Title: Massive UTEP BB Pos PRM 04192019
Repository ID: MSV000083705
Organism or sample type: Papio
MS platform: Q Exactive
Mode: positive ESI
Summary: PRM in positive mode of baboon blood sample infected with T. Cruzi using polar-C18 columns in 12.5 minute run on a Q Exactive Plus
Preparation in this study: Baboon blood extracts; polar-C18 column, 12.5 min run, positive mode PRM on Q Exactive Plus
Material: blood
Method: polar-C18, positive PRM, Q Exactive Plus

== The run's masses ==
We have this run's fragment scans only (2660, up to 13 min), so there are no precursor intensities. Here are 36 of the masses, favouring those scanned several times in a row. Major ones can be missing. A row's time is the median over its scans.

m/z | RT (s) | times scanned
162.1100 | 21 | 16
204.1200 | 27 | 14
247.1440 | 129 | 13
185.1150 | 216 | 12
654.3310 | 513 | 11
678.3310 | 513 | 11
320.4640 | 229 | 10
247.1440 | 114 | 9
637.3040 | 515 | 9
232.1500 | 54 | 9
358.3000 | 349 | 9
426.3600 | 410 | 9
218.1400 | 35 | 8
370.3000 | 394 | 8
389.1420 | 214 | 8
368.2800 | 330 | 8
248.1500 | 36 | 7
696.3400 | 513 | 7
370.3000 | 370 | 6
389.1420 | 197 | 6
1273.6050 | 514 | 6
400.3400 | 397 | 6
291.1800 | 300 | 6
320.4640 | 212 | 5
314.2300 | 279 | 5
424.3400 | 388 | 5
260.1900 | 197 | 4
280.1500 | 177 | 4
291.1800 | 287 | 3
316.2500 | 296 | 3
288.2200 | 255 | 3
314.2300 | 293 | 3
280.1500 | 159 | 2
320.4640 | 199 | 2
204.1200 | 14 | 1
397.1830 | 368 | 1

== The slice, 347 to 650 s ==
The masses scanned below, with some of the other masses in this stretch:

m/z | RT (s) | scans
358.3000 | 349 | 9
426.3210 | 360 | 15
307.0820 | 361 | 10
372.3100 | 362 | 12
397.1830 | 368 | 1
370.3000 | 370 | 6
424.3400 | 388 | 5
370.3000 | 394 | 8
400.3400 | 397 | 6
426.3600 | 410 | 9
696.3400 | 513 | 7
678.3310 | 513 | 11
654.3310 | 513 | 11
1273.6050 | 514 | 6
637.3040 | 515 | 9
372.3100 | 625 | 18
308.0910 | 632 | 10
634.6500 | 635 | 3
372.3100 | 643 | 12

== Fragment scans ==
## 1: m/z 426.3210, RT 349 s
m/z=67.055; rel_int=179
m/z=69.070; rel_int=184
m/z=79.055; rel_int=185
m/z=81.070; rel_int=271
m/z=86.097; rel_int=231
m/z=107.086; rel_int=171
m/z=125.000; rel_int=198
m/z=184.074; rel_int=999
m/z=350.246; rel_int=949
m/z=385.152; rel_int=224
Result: Fragments with one fitting formula: 107.086 C8H11+, 86.097 C5H12N+, 81.070 C6H9+, 79.055 C6H7+, 69.070 C5H9+, 67.055 C5H7+. Formula: undetermined. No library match.

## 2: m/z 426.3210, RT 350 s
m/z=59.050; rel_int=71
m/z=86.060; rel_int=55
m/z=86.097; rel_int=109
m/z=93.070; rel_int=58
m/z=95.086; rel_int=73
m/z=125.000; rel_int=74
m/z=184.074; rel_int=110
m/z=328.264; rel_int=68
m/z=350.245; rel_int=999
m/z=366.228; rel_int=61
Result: [M+NH4]+ of C24H40O5; probably cholic acid, CC(CCC(=O)O)C1CCC2C3C(O)CC4CC(O)CCC4(C)C3CC(O)C12C or a near isomer. Likely class: Steroids and steroid derivatives. This scan alone may not settle the call.
Fragment ions: 328.264 C22H34NO+ | 95.086 C7H11+ | 93.070 C7H9+ | 59.050 C3H7O+
Structure candidates for C24H40O5 [M+NH4]+, most likely first: cholic acid, CC(CCC(=O)O)C1CCC2C3C(O)CC4CC(O)CCC4(C)C3CC(O)C12C 14% | 3alpha,11beta,12beta-Trihydroxy-5beta-cholan-24-oic Acid, CC(CCC(=O)O)C1CCC2C3CCC4CC(O)CCC4(C)C3C(O)C(O)C12C 9% | Muricholic acid, CC(CCC(=O)O)C1CCC2C3C(O)C(O)C4CC(O)CCC4(C)C3CCC12C 6% | Cygnocholic acid, CC(CCC(=O)O)C1CC(O)C2C3C(O)CC4CC(O)CCC4(C)C3CCC12C 5% | 1,3,12-Trihydroxycholan-24-oic acid, CC(CCC(=O)O)C1CCC2C3CCC4CC(O)CC(O)C4(C)C3CC(O)C12C 5% | not listed 61%

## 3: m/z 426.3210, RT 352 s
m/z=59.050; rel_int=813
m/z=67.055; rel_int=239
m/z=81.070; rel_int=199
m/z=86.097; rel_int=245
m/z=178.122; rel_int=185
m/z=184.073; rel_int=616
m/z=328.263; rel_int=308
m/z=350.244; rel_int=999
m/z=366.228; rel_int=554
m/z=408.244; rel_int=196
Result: Fragments with one fitting formula: 86.097 C5H12N+, 81.070 C6H9+, 67.055 C5H7+, 59.050 C3H7O+. Formula: undetermined. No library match.

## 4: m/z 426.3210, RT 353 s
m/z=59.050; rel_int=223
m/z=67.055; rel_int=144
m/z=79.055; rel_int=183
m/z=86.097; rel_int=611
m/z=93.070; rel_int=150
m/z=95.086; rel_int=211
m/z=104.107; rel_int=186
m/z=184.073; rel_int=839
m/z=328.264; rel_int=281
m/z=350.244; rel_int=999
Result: Fragments with one fitting formula: 104.107 C5H14NO+, 95.086 C7H11+, 93.070 C7H9+, 86.097 C5H12N+, 79.055 C6H7+, 67.055 C5H7+, 59.050 C3H7O+. Formula: undetermined. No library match.

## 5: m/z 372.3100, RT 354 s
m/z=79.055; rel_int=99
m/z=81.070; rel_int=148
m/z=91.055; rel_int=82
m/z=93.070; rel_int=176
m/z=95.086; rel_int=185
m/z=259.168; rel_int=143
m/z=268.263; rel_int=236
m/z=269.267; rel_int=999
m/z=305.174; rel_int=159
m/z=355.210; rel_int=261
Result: Tentative composition C21H42NO4+. This scan alone may not settle the call.

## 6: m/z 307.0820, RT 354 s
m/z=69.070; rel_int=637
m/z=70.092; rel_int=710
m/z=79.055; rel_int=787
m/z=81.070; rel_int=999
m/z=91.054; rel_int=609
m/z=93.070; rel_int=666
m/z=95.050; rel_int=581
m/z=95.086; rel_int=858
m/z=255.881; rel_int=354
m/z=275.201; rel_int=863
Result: Fragments with one fitting formula: 95.086 C7H11+, 93.070 C7H9+, 91.054 C7H7+, 81.070 C6H9+, 79.055 C6H7+, 69.070 C5H9+. Formula: undetermined. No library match.

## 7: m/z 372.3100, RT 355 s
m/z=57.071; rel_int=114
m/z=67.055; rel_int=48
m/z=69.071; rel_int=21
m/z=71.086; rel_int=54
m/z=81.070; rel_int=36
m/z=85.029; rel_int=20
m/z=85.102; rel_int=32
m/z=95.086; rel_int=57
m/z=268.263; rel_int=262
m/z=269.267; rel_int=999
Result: Tentative composition C21H42NO4+. This scan alone may not settle the call.

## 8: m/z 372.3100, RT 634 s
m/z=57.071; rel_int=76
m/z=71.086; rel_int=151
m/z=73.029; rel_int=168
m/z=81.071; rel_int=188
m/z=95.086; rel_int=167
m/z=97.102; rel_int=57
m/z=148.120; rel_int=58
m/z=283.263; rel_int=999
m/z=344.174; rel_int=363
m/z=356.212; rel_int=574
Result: Tentative composition C21H42NO4+.
Fragment ions: 283.263 C18H35O2+ (loss of C3H7NO2) | 97.102 C7H13+ | 95.086 C7H11+ | 81.071 C6H9+ | 73.029 C3H5O2+ | 71.086 C5H11+ | 57.071 C4H9+

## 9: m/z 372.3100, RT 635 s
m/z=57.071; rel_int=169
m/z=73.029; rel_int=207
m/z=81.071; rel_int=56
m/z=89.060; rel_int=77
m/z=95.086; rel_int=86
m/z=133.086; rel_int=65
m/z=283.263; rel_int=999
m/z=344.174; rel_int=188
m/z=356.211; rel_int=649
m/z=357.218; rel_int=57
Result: Tentative composition C21H42NO4+. This scan alone may not settle the call.
Fragment ions: 283.263 C18H35O2+ (loss of C3H7NO2) | 95.086 C7H11+ | 81.071 C6H9+ | 73.029 C3H5O2+ | 57.071 C4H9+

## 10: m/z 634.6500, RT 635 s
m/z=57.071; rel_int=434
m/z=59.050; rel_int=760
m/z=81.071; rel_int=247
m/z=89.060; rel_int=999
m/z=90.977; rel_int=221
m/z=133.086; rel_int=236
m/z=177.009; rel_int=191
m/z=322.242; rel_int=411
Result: Tentative composition C42H84NO2+.
Fragment ions: 81.071 C6H9+ | 59.050 C3H7O+ | 57.071 C4H9+

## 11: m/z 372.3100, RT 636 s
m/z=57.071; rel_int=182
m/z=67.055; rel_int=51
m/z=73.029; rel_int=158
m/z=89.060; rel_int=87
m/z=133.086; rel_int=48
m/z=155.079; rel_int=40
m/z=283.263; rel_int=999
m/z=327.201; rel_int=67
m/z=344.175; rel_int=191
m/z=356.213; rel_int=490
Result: Tentative composition C21H42NO4+. This scan alone may not settle the call.
Fragment ions: 283.263 C18H35O2+ (loss of C3H7NO2) | 73.029 C3H5O2+ | 67.055 C5H7+ | 57.071 C4H9+

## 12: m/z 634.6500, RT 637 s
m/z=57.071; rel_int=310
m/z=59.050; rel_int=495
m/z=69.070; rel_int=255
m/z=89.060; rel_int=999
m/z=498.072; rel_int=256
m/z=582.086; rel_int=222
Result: Tentative composition C42H84NO2+.
Fragment ions: 69.070 C5H9+ | 59.050 C3H7O+ | 57.071 C4H9+

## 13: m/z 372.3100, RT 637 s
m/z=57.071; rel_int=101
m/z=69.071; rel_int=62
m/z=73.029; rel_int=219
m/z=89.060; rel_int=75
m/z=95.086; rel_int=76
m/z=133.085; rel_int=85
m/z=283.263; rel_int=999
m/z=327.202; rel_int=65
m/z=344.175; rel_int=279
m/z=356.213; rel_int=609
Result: Tentative composition C21H42NO4+. This scan alone may not settle the call.
Fragment ions: 283.263 C18H35O2+ (loss of C3H7NO2) | 95.086 C7H11+ | 73.029 C3H5O2+ | 69.071 C5H9+ | 57.071 C4H9+

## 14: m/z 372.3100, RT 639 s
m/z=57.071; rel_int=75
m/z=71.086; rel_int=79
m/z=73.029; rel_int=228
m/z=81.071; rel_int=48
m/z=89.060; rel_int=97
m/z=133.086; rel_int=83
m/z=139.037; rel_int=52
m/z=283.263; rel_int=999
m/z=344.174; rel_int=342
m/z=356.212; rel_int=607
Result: Tentative composition C21H42NO4+. This scan alone may not settle the call.
Fragment ions: 283.263 C18H35O2+ (loss of C3H7NO2) | 81.071 C6H9+ | 73.029 C3H5O2+ | 71.086 C5H11+ | 57.071 C4H9+

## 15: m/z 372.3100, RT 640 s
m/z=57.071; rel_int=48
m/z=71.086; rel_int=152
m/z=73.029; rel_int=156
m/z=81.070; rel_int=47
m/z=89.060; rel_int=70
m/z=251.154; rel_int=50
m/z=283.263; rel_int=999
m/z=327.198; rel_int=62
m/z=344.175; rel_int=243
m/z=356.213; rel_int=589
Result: Tentative composition C21H42NO4+. This scan alone may not settle the call.
Fragment ions: 283.263 C18H35O2+ (loss of C3H7NO2) | 81.070 C6H9+ | 73.029 C3H5O2+ | 71.086 C5H11+ | 57.071 C4H9+

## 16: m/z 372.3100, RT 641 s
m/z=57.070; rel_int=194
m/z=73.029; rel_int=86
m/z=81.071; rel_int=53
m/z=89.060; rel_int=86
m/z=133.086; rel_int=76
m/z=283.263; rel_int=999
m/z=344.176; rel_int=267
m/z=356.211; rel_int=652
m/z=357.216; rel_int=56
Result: Tentative composition C21H42NO4+. This scan alone may not settle the call.
Fragment ions: 283.263 C18H35O2+ (loss of C3H7NO2) | 81.071 C6H9+ | 73.029 C3H5O2+ | 57.070 C4H9+

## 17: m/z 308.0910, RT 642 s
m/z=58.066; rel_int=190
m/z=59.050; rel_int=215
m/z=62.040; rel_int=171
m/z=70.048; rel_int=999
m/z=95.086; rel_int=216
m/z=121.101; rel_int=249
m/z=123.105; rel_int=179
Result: Fragments with one fitting formula: 121.101 C9H13+, 95.086 C7H11+, 59.050 C3H7O+, 58.066 C3H8N+. Formula: undetermined. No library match.

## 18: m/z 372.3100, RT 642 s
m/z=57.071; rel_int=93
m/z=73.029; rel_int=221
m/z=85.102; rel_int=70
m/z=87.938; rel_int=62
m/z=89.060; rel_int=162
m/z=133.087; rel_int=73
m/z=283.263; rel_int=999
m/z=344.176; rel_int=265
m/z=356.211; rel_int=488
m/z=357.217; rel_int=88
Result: Tentative composition C21H42NO4+. This scan alone may not settle the call.
Fragment ions: 283.263 C18H35O2+ (loss of C3H7NO2) | 85.102 C6H13+ | 73.029 C3H5O2+ | 57.071 C4H9+

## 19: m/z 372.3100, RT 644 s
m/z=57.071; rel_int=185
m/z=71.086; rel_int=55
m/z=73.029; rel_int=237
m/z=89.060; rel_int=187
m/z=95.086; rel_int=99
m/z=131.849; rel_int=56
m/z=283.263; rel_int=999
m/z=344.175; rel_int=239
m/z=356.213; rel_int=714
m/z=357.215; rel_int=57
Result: Tentative composition C21H42NO4+. This scan alone may not settle the call.
Fragment ions: 283.263 C18H35O2+ (loss of C3H7NO2) | 95.086 C7H11+ | 73.029 C3H5O2+ | 71.086 C5H11+ | 57.071 C4H9+

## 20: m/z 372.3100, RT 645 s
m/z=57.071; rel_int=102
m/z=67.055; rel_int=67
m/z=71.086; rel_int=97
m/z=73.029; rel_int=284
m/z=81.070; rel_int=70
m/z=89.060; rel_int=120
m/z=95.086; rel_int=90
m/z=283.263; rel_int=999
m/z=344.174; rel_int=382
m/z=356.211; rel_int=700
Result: Tentative composition C21H42NO4+. This spectrum alone may not be enough to confirm it.
Fragment ions: 283.263 C18H35O2+ (loss of C3H7NO2) | 95.086 C7H11+ | 81.070 C6H9+ | 73.029 C3H5O2+ | 71.086 C5H11+ | 67.055 C5H7+ | 57.071 C4H9+

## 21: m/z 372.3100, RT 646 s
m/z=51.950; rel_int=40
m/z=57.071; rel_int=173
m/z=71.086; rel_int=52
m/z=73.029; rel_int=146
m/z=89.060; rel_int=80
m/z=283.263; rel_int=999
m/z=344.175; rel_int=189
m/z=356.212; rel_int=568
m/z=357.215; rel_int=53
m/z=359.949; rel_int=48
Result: Tentative composition C21H42NO4+. This spectrum alone may not be enough to confirm it.
Fragment ions: 283.263 C18H35O2+ (loss of C3H7NO2) | 73.029 C3H5O2+ | 71.086 C5H11+ | 57.071 C4H9+

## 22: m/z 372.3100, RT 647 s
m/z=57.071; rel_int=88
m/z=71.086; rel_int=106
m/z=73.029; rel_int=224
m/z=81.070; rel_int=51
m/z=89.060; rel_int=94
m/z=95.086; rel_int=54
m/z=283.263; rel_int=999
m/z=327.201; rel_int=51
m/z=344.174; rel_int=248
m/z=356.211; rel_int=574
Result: Tentative composition C21H42NO4+. This spectrum alone may not be enough to confirm it.
Fragment ions: 283.263 C18H35O2+ (loss of C3H7NO2) | 95.086 C7H11+ | 81.070 C6H9+ | 73.029 C3H5O2+ | 71.086 C5H11+ | 57.071 C4H9+

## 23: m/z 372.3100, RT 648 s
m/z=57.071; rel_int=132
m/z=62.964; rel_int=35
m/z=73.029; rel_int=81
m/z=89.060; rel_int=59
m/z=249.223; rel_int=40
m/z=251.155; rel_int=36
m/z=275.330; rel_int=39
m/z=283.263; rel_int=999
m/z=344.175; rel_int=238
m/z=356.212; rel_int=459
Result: Tentative composition C21H42NO4+. This spectrum alone may not be enough to confirm it.
Fragment ions: 283.263 C18H35O2+ (loss of C3H7NO2) | 73.029 C3H5O2+ | 57.071 C4H9+

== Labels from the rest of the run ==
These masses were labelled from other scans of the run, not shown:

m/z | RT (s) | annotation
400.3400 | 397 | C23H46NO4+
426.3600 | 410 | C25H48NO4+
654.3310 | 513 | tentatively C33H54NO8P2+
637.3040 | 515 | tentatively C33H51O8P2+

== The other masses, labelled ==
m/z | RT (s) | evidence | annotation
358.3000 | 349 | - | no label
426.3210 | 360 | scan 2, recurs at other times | likely cholic acid or an isomer, C24H40O5 [M+NH4]+ (perhaps background, or a peak's tail)
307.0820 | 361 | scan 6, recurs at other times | no label (perhaps background, or a peak's tail)
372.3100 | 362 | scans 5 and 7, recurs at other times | tentatively C21H42NO4+ (perhaps background, or a peak's tail)
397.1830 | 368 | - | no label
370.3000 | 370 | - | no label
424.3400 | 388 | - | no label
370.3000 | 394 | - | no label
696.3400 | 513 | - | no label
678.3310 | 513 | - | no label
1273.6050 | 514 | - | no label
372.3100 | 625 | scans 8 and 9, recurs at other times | tentatively C21H42NO4+ (perhaps background, or a peak's tail)
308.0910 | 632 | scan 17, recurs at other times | no label (perhaps background, or a peak's tail)
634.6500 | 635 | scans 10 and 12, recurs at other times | tentatively C42H84NO2+ (perhaps background, or a peak's tail)
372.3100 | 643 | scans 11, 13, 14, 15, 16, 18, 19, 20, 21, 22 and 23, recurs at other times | tentatively C21H42NO4+ (perhaps background, or a peak's tail)